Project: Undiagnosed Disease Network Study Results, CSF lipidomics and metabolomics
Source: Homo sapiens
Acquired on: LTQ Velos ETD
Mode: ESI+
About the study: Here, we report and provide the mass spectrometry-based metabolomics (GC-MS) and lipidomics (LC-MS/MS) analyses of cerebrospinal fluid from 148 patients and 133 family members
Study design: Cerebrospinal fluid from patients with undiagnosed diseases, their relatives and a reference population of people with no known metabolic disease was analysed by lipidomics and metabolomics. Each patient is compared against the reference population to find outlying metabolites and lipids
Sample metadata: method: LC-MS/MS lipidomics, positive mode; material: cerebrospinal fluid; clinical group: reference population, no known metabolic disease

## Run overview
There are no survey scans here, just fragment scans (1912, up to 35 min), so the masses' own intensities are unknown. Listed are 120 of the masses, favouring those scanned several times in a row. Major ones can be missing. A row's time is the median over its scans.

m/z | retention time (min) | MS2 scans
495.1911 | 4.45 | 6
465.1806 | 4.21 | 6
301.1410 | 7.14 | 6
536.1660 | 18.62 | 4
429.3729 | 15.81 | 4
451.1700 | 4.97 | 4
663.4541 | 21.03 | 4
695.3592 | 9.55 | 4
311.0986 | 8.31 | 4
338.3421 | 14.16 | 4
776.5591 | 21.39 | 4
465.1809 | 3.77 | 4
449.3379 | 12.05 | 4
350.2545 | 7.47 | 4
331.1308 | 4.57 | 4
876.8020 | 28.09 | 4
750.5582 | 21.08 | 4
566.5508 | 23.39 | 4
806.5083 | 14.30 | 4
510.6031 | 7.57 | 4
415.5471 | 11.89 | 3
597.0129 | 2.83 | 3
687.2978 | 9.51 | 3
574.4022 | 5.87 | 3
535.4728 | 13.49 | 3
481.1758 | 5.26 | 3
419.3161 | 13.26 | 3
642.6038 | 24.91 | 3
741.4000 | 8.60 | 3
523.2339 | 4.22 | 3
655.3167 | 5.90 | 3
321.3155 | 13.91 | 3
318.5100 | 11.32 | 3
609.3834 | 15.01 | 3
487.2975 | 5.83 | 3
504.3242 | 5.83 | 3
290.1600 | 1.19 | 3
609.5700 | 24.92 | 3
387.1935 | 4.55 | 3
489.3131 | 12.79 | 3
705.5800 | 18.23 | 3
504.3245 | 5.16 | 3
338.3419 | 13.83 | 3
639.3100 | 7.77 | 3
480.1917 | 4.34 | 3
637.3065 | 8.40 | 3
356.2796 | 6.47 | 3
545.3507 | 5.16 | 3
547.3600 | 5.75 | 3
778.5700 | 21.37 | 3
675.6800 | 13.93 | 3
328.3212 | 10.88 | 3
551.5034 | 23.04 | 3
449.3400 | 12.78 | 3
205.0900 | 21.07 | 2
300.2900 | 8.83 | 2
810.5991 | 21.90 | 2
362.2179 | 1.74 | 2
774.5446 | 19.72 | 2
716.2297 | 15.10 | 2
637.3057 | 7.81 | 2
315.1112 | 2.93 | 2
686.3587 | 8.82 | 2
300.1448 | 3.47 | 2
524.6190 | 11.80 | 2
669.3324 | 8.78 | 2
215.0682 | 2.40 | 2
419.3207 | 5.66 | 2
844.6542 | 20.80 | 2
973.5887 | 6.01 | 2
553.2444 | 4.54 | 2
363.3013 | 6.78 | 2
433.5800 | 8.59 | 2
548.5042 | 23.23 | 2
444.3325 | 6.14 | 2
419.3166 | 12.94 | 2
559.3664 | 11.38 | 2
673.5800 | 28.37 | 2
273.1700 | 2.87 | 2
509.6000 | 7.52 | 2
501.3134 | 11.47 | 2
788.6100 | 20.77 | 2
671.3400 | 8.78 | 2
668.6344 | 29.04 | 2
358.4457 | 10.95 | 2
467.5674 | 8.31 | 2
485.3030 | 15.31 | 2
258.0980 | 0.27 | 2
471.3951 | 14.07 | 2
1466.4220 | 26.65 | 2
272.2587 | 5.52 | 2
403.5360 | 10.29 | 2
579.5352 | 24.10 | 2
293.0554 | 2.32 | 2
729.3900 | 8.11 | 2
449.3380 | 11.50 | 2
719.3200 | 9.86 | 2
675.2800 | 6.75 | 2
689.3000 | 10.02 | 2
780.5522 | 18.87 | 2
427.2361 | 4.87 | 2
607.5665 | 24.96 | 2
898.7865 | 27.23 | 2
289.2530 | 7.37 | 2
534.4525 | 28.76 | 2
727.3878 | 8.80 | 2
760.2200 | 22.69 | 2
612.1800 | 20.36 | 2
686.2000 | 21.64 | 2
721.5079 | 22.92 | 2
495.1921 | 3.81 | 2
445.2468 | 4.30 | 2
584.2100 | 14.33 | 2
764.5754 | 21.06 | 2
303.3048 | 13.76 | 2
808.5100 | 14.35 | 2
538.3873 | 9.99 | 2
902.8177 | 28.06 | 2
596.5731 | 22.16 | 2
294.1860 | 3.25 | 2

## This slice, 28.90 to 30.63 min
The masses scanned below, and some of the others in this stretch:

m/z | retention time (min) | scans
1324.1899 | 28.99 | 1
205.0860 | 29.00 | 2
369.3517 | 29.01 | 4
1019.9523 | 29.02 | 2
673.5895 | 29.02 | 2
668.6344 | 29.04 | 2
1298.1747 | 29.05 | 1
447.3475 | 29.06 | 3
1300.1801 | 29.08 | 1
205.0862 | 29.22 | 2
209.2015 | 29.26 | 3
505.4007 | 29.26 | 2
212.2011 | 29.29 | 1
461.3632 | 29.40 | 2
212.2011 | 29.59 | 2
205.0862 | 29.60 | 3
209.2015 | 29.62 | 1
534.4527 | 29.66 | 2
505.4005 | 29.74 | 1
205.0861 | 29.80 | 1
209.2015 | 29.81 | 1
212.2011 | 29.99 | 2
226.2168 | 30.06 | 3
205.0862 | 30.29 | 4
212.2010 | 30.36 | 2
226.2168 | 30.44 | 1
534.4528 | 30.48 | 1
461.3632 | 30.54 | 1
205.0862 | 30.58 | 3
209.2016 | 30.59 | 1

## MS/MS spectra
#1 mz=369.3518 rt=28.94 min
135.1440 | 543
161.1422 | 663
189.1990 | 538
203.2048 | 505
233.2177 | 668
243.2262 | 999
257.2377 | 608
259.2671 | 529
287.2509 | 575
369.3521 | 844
Best ion formula, uncertain: C27H45+. A better scan would help confirm this. Much of the strong signal is not assigned to this ion.

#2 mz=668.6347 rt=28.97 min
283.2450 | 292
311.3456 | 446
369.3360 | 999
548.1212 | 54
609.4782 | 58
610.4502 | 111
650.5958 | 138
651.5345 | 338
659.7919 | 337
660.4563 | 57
Best ion formula, uncertain: C45H82NO2+.

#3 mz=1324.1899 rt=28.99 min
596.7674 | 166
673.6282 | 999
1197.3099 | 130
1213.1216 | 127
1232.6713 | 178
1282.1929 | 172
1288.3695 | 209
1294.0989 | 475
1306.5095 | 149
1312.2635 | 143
The ion is C90H156NaO4+. This ion alone may not settle the call.

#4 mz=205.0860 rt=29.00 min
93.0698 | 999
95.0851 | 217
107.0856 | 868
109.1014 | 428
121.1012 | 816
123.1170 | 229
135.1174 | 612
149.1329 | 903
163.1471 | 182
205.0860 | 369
The ion is C12H13O3+.

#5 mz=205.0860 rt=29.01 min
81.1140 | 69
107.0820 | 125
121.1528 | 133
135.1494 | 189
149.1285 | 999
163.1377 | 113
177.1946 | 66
The ion is C12H13O3+. A better scan would help confirm this. Much of the strong signal is not assigned to this ion.

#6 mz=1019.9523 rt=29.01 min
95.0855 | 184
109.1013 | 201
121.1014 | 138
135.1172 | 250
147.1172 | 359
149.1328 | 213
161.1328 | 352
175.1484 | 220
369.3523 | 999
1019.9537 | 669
Fragments with one fitting formula: 161.1328 C12H17+, 149.1328 C11H17+, 147.1172 C11H15+, 135.1172 C10H15+, 121.1014 C9H13+, 109.1013 C8H13+, 95.0855 C7H11+.

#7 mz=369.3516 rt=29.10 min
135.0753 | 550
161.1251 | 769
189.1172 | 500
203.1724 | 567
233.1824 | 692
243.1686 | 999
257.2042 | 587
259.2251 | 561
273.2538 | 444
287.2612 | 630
Best ion formula, uncertain: C27H45+. A better scan would help confirm this. Much of the strong signal is not assigned to this ion.

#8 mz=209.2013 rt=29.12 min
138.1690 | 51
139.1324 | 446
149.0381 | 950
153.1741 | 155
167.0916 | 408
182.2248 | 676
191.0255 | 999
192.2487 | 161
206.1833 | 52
The ion is C13H25N2+. A better scan would help confirm this. Much of the strong signal is not assigned to this ion.

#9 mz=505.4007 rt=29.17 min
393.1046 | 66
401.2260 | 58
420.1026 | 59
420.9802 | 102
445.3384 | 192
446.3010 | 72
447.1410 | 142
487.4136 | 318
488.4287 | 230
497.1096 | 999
Best ion formula, uncertain: C30H53N2O4+. A better scan would help confirm this. Much of the strong signal is not assigned to this ion.

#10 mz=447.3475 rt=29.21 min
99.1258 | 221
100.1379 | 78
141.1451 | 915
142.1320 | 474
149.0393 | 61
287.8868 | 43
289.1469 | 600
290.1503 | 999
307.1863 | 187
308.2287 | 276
Best ion formula, uncertain: C28H47O4+. Much of the strong signal is not assigned to this ion.

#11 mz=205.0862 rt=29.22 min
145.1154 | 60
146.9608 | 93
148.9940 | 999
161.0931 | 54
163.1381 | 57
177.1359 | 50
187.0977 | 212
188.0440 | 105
Best ion formula, uncertain: C12H13O3+. A better scan would help confirm this. Much of the strong signal is not assigned to this ion.

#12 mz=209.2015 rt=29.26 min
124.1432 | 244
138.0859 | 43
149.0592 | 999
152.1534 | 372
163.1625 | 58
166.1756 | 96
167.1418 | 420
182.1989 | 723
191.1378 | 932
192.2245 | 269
The ion is C13H25N2+. A better scan would help confirm this. Much of the strong signal is not assigned to this ion.

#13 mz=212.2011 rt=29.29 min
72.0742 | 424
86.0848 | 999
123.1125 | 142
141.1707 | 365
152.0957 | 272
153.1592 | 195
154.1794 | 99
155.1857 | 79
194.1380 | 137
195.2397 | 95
Best ion formula, uncertain: C13H26NO+. Much of the strong signal is not assigned to this ion.

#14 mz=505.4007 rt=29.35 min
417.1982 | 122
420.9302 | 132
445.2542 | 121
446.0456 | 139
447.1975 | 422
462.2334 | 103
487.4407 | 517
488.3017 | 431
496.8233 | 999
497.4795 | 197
Best ion formula, uncertain: C30H53N2O4+. A better scan would help confirm this. Much of the strong signal is not assigned to this ion.

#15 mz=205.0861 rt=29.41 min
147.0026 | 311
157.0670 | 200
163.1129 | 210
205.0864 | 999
Best ion formula, uncertain: C12H13O3+. A better scan would help confirm this.

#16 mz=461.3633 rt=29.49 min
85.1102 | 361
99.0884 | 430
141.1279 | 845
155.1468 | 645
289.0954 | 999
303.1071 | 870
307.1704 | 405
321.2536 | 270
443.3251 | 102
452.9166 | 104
Best ion formula, uncertain: C29H49O4+. This ion alone may not settle the call. Much of the strong signal is not assigned to this ion.

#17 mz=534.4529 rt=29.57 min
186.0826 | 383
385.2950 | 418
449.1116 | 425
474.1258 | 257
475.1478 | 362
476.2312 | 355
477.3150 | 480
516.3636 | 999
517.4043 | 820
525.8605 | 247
Best ion formula, uncertain: C33H60NO4+. A better scan would help confirm this.

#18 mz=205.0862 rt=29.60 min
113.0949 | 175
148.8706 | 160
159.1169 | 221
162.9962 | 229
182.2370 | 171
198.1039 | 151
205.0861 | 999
The ion is C12H13O3+. A better scan would help confirm this.

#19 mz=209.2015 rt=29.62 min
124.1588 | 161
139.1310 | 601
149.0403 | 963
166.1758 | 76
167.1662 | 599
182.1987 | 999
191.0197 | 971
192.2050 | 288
Best ion formula, uncertain: C13H25N2+. A better scan would help confirm this. Much of the strong signal is not assigned to this ion.

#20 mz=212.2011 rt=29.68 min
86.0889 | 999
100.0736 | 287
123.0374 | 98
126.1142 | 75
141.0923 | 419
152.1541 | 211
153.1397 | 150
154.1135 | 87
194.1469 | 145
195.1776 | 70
Best ion formula, uncertain: C13H26NO+. Much of the strong signal is not assigned to this ion.

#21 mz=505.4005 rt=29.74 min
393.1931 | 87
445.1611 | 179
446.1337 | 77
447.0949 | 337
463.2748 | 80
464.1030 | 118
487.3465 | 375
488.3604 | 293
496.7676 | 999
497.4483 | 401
Best ion formula, uncertain: C30H53N2O4+. A better scan would help confirm this. Much of the strong signal is not assigned to this ion.

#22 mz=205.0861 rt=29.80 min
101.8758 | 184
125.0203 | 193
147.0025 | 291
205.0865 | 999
Best ion formula, uncertain: C12H13O3+. A better scan would help confirm this.

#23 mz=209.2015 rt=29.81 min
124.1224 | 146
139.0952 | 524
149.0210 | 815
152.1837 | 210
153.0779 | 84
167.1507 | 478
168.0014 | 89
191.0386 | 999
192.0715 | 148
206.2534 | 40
The ion is C13H25N2+. A better scan would help confirm this. Much of the strong signal is not assigned to this ion.

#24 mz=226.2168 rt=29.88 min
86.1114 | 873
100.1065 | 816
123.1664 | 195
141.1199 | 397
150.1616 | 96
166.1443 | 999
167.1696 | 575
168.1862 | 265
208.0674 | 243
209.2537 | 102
Best ion formula, uncertain: C14H28NO+. A better scan would help confirm this. Much of the strong signal is not assigned to this ion.

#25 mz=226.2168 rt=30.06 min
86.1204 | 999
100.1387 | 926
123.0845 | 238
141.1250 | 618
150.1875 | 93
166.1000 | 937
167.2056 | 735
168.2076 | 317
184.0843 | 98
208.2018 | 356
Best ion formula, uncertain: C14H28NO+. A better scan would help confirm this. Much of the strong signal is not assigned to this ion.

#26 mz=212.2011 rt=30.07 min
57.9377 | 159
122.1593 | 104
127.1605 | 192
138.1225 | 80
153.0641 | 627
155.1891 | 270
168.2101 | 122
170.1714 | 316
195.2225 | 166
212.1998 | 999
Best ion formula, uncertain: C13H26NO+.

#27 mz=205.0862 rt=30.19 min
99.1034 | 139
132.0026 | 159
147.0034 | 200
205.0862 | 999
Best ion formula, uncertain: C12H13O3+.

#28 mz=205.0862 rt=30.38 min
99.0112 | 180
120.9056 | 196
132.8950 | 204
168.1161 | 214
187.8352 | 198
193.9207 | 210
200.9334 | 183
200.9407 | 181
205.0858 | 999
Best ion formula, uncertain: C12H13O3+. A better scan would help confirm this.

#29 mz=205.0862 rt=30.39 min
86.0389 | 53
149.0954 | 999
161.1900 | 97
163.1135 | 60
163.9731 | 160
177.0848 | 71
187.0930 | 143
Best ion formula, uncertain: C12H13O3+. A better scan would help confirm this.
Annotated peaks: 149.0954: C10H13O+

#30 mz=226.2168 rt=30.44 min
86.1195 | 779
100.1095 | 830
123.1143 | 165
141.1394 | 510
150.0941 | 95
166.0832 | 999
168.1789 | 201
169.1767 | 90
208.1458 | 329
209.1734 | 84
Best ion formula, uncertain: C14H28NO+. A better scan would help confirm this. Much of the strong signal is not assigned to this ion.

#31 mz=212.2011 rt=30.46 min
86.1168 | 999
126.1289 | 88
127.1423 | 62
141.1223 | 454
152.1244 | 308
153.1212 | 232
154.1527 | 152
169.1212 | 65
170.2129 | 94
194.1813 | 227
Best ion formula, uncertain: C13H26NO+. Much of the strong signal is not assigned to this ion.

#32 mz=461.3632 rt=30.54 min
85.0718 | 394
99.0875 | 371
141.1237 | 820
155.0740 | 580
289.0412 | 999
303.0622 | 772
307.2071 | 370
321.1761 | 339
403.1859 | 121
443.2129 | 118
Best ion formula, uncertain: C29H49O4+. This ion alone may not settle the call. Much of the strong signal is not assigned to this ion.

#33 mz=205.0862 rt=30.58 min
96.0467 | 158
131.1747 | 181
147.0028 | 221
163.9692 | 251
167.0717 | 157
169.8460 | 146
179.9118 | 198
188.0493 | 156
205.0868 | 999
Best ion formula, uncertain: C12H13O3+. A better scan would help confirm this.

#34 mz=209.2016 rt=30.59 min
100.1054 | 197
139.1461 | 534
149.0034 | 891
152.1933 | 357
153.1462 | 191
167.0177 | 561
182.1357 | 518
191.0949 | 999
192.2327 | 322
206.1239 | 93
Reads as siloxane background ion. A better scan would help confirm this.

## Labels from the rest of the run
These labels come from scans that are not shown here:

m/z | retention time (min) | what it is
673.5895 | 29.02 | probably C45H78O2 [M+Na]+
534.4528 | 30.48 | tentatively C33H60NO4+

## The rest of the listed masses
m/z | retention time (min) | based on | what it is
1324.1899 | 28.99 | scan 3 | probably C90H156NaO4+
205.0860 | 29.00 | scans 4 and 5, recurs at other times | probably C12H13O3+ (perhaps background, or a peak's tail)
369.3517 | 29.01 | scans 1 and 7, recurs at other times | tentatively C27H45+ (the spectrum may be mixed) (perhaps background, or a peak's tail)
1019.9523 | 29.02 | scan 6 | unassigned
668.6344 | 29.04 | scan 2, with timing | probably [M+NH4]+ of the molecule that gives 673.5895 (C45H78O2)
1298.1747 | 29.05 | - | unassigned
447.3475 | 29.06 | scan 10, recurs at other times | tentatively C28H47O4+ (the spectrum may be mixed) (perhaps background, or a peak's tail)
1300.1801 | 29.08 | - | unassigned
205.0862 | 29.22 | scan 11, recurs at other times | tentatively C12H13O3+ (the spectrum may be mixed) (perhaps background, or a peak's tail)
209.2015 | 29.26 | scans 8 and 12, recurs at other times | probably C13H25N2+ (the spectrum may be mixed) (perhaps background, or a peak's tail)
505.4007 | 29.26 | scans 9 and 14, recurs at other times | tentatively C30H53N2O4+ (the spectrum may be mixed) (perhaps background, or a peak's tail)
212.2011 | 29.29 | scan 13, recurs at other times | tentatively C13H26NO+ (the spectrum may be mixed) (perhaps background, or a peak's tail)
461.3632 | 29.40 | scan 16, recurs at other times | tentatively C29H49O4+ (the spectrum may be mixed) (perhaps background, or a peak's tail)
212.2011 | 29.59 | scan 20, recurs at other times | tentatively C13H26NO+ (the spectrum may be mixed) (perhaps background, or a peak's tail)
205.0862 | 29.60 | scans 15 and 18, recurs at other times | tentatively C12H13O3+ (perhaps background, or a peak's tail)
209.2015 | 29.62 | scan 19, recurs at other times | tentatively C13H25N2+ (the spectrum may be mixed) (perhaps background, or a peak's tail)
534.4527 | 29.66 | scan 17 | tentatively C33H60NO4+
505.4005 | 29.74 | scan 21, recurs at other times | tentatively C30H53N2O4+ (the spectrum may be mixed) (perhaps background, or a peak's tail)
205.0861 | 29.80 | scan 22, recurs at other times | tentatively C12H13O3+ (perhaps background, or a peak's tail)
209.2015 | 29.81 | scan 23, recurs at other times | probably C13H25N2+ (the spectrum may be mixed) (perhaps background, or a peak's tail)
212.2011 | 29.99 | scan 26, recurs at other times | tentatively C13H26NO+ (perhaps background, or a peak's tail)
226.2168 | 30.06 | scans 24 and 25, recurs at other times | tentatively C14H28NO+ (the spectrum may be mixed) (perhaps background, or a peak's tail)
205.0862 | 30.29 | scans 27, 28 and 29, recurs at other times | tentatively C12H13O3+ (perhaps background, or a peak's tail)
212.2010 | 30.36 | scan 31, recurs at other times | tentatively C13H26NO+ (the spectrum may be mixed) (perhaps background, or a peak's tail)
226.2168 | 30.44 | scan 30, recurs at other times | tentatively C14H28NO+ (the spectrum may be mixed) (perhaps background, or a peak's tail)
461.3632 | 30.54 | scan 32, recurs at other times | tentatively C29H49O4+ (the spectrum may be mixed) (perhaps background, or a peak's tail)
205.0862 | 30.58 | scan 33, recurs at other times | tentatively C12H13O3+ (perhaps background, or a peak's tail)
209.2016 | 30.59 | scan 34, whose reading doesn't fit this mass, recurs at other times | unassigned (perhaps background, or a peak's tail)

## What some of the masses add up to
- At 29.02 min, 2 masses probably come from one molecule, C45H78O2: 673.5895 [M+Na]+ and 668.6344 [M+NH4]+.